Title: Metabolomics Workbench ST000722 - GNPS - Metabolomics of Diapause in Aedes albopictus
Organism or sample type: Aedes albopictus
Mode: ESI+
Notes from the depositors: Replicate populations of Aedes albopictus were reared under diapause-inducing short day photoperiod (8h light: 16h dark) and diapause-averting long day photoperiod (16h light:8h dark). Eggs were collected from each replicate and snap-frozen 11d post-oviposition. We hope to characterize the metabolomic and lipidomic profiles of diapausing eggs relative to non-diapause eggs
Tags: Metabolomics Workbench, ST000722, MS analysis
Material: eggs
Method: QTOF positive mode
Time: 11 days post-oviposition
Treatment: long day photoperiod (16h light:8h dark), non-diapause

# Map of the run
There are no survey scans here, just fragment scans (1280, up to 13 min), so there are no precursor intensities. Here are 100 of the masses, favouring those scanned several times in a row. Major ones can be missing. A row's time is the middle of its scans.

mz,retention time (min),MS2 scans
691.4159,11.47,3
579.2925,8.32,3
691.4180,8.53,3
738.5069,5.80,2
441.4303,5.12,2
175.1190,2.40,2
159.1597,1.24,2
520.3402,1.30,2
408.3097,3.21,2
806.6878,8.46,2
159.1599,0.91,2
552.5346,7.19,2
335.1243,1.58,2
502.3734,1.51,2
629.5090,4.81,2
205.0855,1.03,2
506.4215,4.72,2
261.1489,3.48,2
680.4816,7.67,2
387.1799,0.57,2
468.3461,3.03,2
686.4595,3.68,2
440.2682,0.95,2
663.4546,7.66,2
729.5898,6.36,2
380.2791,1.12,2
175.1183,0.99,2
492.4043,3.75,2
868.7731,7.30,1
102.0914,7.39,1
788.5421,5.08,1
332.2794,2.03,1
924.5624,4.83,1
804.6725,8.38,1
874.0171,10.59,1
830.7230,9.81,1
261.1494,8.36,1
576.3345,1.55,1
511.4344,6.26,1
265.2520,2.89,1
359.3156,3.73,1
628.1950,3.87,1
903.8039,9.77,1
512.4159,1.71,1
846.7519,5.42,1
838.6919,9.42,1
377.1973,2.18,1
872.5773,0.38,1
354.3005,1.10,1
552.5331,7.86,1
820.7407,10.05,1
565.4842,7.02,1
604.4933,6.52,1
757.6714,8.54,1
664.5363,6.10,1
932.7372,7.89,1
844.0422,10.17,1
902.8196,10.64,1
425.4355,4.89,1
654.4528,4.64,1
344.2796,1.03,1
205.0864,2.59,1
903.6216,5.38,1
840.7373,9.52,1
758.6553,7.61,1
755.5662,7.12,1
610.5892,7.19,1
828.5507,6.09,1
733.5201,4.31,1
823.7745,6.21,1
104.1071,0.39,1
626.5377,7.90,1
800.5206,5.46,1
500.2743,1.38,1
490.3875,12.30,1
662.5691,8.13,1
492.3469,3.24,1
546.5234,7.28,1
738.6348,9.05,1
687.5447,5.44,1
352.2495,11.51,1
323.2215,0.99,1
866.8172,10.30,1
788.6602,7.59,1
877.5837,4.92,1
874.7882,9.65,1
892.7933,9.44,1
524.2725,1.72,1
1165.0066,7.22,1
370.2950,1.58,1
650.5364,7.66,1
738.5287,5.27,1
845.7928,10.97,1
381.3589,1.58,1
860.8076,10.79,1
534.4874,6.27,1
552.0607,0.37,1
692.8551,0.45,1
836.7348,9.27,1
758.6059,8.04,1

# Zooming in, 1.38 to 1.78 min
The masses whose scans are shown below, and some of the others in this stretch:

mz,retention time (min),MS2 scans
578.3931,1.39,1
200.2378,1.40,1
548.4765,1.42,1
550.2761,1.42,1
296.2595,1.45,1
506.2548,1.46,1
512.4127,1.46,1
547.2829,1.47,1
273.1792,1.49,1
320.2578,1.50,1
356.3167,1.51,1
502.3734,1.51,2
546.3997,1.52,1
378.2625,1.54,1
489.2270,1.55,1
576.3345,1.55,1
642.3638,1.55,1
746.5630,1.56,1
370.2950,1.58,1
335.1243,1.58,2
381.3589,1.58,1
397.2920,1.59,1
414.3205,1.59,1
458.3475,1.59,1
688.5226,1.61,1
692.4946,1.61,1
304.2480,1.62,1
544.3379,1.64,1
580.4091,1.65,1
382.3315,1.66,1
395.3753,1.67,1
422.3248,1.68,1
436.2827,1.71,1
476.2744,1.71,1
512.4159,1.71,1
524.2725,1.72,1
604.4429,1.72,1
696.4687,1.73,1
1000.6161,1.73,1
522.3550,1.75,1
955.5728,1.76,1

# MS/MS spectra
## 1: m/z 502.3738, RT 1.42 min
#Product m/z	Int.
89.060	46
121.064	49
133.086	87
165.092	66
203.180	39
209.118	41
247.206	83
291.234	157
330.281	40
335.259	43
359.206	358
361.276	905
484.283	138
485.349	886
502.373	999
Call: The ion is C27H52NO7+. (p = 0.91).
Fragment ions:
- 121.064: C8H9O+
- 165.092: C10H13O2+
- 203.180: C15H23+
- 209.118: C12H17O3+
- 247.206: C17H27O+
- 359.206: C18H31O7+
- 485.349: C27H49O7+ (NH3 lost)
- 502.373: C27H52NO7+ (precursor)

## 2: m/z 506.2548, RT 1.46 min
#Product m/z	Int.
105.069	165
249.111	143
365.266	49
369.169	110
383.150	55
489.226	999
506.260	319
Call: Best ion formula, uncertain: C30H36NO6+. (p = 0.57).
Fragment ions:
- 105.069: C8H9+
- 249.111: C14H17O4+
- 369.169: C22H25O5+
- 383.150: C22H23O6+
- 489.226: C30H33O6+ (NH3 lost)

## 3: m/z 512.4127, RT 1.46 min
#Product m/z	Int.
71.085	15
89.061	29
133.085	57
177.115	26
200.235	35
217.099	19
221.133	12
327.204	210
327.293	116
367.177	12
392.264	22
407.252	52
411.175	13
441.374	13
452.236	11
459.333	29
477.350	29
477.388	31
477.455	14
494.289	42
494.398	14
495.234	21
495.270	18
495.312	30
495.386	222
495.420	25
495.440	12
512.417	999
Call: Neutral losses: NH3 to 495.386. Low-mass fragments fit 89.061 C4H9O2+, 71.085 C5H11+.

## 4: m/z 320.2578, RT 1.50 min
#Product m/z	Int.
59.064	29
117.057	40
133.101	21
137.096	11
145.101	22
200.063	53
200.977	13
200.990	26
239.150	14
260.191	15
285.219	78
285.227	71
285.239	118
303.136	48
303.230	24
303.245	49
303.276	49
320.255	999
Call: Neutral losses: NH3 to 303.230, H2O + NH3 to 285.219. Low-mass fragments fit 145.101 C11H13+, 133.101 C10H13+.

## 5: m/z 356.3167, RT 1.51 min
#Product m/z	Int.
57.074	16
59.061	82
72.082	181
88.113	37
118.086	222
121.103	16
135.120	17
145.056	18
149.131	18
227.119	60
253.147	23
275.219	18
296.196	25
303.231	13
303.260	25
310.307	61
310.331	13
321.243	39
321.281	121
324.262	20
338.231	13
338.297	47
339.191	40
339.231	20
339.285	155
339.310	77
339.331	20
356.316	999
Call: Neutral losses: H2O + NH3 to 321.281. Low-mass fragments fit 118.086 C5H12NO2+, 59.061 C2H7N2+.

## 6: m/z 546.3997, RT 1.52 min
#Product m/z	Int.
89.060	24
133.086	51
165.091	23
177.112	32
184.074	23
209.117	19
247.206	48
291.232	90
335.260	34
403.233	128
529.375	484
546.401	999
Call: Likely formula C29H52O8 ([M+NH4]+, ion C29H56NO8+). (p = 0.99). Likely class: Benzene and substituted derivatives.
Ranked candidates for C29H52O8 [M+NH4]+:
- CCCCCCC(C)(C)c1ccc(OCCOCCOCCOCCOCCOCCOCCO)cc1, p=0.29
- CCCCCCCCCc1ccc(OCCOCCOCCOCCOCCOCCOCCO)cc1, p=0.15
- CCC(C)CCC(CC)c1ccc(OCCOCCOCCOCCOCCOCCOCCO)cc1, p=0.05
- CC(C)CCCCCCc1ccc(OCCOCCOCCOCCOCCOCCOCCO)cc1, p=0.04
- none of these, p=0.47
Fragment ions:
- 165.091: C10H13O2+
- 209.117: C12H17O3+
- 247.206: C17H27O+
- 291.232: C19H31O2+
- 403.233: C20H35O8+
- 529.375: C29H53O8+ (NH3 lost)
- 546.401: C29H56NO8+ (precursor)

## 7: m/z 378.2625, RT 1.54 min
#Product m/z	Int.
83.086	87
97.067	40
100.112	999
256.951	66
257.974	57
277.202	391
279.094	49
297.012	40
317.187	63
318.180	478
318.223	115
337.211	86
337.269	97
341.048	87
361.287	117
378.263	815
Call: Likely formula C22H35NO4 ([M+H]+, ion C22H36NO4+). A better scan would help confirm this. (p = 0.82).
Fragment ions:
- 83.086: C6H11+
- 100.112: C6H14N+
- 277.202: C17H27NO2+•
- 378.263: C22H36NO4+ (precursor)

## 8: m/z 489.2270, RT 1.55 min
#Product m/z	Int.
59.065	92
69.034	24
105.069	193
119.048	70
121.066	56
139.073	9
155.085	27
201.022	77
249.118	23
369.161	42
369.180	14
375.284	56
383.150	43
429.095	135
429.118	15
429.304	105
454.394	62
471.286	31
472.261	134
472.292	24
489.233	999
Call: Low-mass fragments fit 121.066 C8H9O+, 105.069 C8H9+, 69.034 C4H5O+.

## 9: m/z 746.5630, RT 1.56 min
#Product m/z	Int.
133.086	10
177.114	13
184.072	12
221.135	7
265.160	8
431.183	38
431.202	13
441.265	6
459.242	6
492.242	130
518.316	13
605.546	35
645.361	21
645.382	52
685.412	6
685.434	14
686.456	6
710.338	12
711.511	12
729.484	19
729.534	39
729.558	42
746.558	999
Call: Neutral losses: NH3 to 729.534, C2H8NO4P to 605.546.

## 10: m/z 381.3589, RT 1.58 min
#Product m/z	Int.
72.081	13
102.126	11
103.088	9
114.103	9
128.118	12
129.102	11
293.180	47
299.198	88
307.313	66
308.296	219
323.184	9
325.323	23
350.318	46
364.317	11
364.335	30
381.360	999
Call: Neutral losses: CH5N to 350.318. Low-mass fragments fit 72.081 C4H10N+.

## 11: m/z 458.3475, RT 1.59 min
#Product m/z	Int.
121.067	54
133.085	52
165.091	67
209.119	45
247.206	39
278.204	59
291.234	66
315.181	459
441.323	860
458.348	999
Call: Likely formula C25H44O6 ([M+NH4]+, ion C25H48NO6+). (p = 0.99). Likely class: Benzene and substituted derivatives.
Ranked candidates for C25H44O6 [M+NH4]+:
- CCCCCCC(C)(C)c1ccc(OCCOCCOCCOCCOCCO)cc1, p=0.50
- CCCCCCCCCc1ccc(OCCOCCOCCOCCOCCO)cc1, p=0.06
- CCC(C)CCC(CC)c1ccc(OCCOCCOCCOCCOCCO)cc1, p=0.04
- CCCCCC(C)(CC)c1ccc(OCCOCCOCCOCCOCCO)cc1, p=0.04
- none of these, p=0.36
Fragment ions:
- 165.091: C10H13O2+
- 247.206: C17H27O+
- 315.181: C16H27O6+
- 441.323: C25H45O6+ (NH3 lost)
- 458.348: C25H48NO6+ (precursor)

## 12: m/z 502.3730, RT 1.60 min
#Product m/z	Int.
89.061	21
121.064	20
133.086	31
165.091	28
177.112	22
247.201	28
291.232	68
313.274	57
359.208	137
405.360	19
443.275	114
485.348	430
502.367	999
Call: Neutral losses: NH3 to 485.348. Low-mass fragments fit 133.086 C6H13O3+.

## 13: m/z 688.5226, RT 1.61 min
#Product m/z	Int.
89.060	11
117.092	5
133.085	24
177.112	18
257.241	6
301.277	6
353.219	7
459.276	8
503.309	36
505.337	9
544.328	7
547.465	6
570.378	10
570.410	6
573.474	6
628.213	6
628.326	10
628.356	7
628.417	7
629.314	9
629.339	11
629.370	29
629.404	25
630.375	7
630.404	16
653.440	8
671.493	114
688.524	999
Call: Best ion formula, uncertain: C34H74NO12+. (p = 0.59).
Ranked candidates for C34H70O12 [M+NH4]+:
- CCCCCCCCCCCCOCCOCCOCCOCCOCCOCCOCCOCCOCCOCCOCCO, p=0.23
- CCCCCCCCCOCCOCCOCCOCCOCCOCCOCCOCCOCCOCCOCCOCCC, p=0.04
- none of these, p=0.73
Fragment ions:
- 89.060: C4H9O2+
- 117.092: C6H13O2+
- 133.085: C6H13O3+
- 177.112: C8H17O4+
- 353.219: C16H33O8+
- 503.309: C22H47O12+
- 573.474: C33H65O7+
- 671.493: C34H71O12+ (NH3 lost)
- 688.524: C34H74NO12+ (precursor)

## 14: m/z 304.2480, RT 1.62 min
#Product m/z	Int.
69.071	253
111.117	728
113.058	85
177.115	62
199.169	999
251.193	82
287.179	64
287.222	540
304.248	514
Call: The ion is C16H34NO4+. (p = 1.00). Likely class: Carboxylic acids and derivatives.
Fragment ions:
- 69.071: C5H9+
- 111.117: C8H15+
- 199.169: C12H23O2+
- 287.222: C16H31O4+ (NH3 lost)
- 304.248: C16H34NO4+ (precursor)

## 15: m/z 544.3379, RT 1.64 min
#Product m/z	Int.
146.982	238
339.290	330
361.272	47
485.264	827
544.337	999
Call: Likely formula C26H52NO7P ([M+Na]+, ion C26H52NNaO7P+). (p = 0.98). Likely class: Glycerophospholipids.
Fragment ions:
- 146.982: C2H5NaO4P+
- 339.290: C21H39O3+
- 485.264: C23H43NaO7P+ (C3H9N lost)
- 544.337: C26H52NNaO7P+ (precursor)

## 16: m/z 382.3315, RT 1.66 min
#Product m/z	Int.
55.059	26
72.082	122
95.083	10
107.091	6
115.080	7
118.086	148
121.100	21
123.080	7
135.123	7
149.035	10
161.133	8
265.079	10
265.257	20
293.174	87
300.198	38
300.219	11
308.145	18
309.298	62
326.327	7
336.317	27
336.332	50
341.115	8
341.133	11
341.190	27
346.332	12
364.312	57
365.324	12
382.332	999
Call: Likely formula C23H43NO3 ([M+H]+, ion C23H44NO3+).

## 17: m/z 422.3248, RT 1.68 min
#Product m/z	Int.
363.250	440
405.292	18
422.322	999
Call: Likely formula C23H45NO4 ([M+Na]+, ion C23H45NNaO4+). (p = 0.93). Likely class: Fatty Acyls. Another ion of the same compound would help confirm this.
Fragment ions:
- 363.250: C20H36NaO4+ (C3H9N lost)
- 422.322: C23H45NNaO4+ (precursor)

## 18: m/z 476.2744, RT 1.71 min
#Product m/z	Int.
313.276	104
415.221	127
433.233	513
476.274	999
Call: [M+Na]+ of LPE 16:0, C21H44NO7P; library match, given at the level the spectrum supports. Compound class: lysophosphatidylethanolamine.
Fragment ions:
- 415.221: C19H37NaO6P+ (C2H7NO lost)
- 433.233: C19H39NaO7P+ (C2H5N lost)
- 476.274: C21H44NNaO7P+ (precursor)

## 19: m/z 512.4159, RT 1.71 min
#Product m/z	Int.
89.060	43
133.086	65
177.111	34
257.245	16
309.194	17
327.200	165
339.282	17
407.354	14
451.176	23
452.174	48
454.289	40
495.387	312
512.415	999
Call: Likely formula C26H54O8 ([M+NH4]+, ion C26H58NO8+). (p = 0.81). Likely class: Organooxygen compounds. A better scan would help confirm this.
Ranked candidates for C26H54O8 [M+NH4]+:
- Dodecylheptaglycol, CCCCCCCCCCCCOCCOCCOCCOCCOCCOCCOCCO, p=0.38
- none of these, p=0.62
Fragment ions:
- 89.060: C4H9O2+
- 133.086: C6H13O3+
- 177.111: C8H17O4+
- 327.200: C14H31O8+
- 495.387: C26H55O8+ (NH3 lost)
- 512.415: C26H58NO8+ (precursor)

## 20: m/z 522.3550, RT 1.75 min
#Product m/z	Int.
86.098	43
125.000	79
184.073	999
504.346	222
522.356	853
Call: Lipid: LPC 18:1 (C26H52NO7P, [M+H]+).
Fragment ions:
- 125.000: C2H6O4P+
- 184.073: C5H15NO4P+
- 504.346: C26H51NO6P+ (H2O lost)
- 522.356: C26H53NO7P+ (precursor)

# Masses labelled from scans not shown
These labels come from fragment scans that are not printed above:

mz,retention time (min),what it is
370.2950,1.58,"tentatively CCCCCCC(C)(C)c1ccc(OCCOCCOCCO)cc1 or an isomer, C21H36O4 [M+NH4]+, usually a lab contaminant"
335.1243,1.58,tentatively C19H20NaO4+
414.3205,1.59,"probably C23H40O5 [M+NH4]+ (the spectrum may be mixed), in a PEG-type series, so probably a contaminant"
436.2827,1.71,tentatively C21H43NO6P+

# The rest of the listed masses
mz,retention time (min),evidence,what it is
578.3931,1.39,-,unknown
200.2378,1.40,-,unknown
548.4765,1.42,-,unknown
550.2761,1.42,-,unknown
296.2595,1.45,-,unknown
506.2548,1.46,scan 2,tentatively C30H36NO6+
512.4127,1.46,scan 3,unknown
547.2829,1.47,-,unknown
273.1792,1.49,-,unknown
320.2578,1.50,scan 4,unknown
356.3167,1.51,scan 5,unknown
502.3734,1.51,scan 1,"C27H52NO7+, in a PEG-type series, so probably a contaminant"
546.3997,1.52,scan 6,"probably C29H52O8 [M+NH4]+, in a PEG-type series, so probably a contaminant"
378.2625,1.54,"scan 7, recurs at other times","probably C22H35NO4 [M+H]+ (perhaps background, or a peak's tail)"
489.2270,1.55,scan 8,unknown
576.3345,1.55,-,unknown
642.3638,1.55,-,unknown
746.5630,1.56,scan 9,unknown
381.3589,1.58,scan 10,unknown
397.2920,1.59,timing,"probably [M+H]+ of the molecule that gives 414.3205 (C23H40O5), in a PEG-type series, so probably a contaminant"
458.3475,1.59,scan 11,"probably C25H44O6 [M+NH4]+, in a PEG-type series, so probably a contaminant"
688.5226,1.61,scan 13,tentatively C34H74NO12+
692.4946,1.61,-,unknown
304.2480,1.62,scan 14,C16H34NO4+
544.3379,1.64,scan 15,probably C26H52NO7P [M+Na]+
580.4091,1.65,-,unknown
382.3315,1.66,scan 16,probably C23H43NO3 [M+H]+
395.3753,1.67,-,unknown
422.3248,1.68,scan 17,probably C23H45NO4 [M+Na]+
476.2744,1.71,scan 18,"putatively LPE 16:0, C21H44NO7P [M+Na]+"
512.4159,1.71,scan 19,probably C26H54O8 [M+NH4]+
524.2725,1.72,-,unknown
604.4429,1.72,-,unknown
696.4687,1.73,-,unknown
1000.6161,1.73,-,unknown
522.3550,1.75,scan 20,"LPC 18:1, C26H52NO7P [M+H]+"
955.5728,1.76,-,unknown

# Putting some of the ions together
- At 1.59 min, 2 masses probably come from one molecule, C23H40O5, in a PEG-type series, so probably a contaminant: 414.3205 [M+NH4]+ and 397.2920 [M+H]+.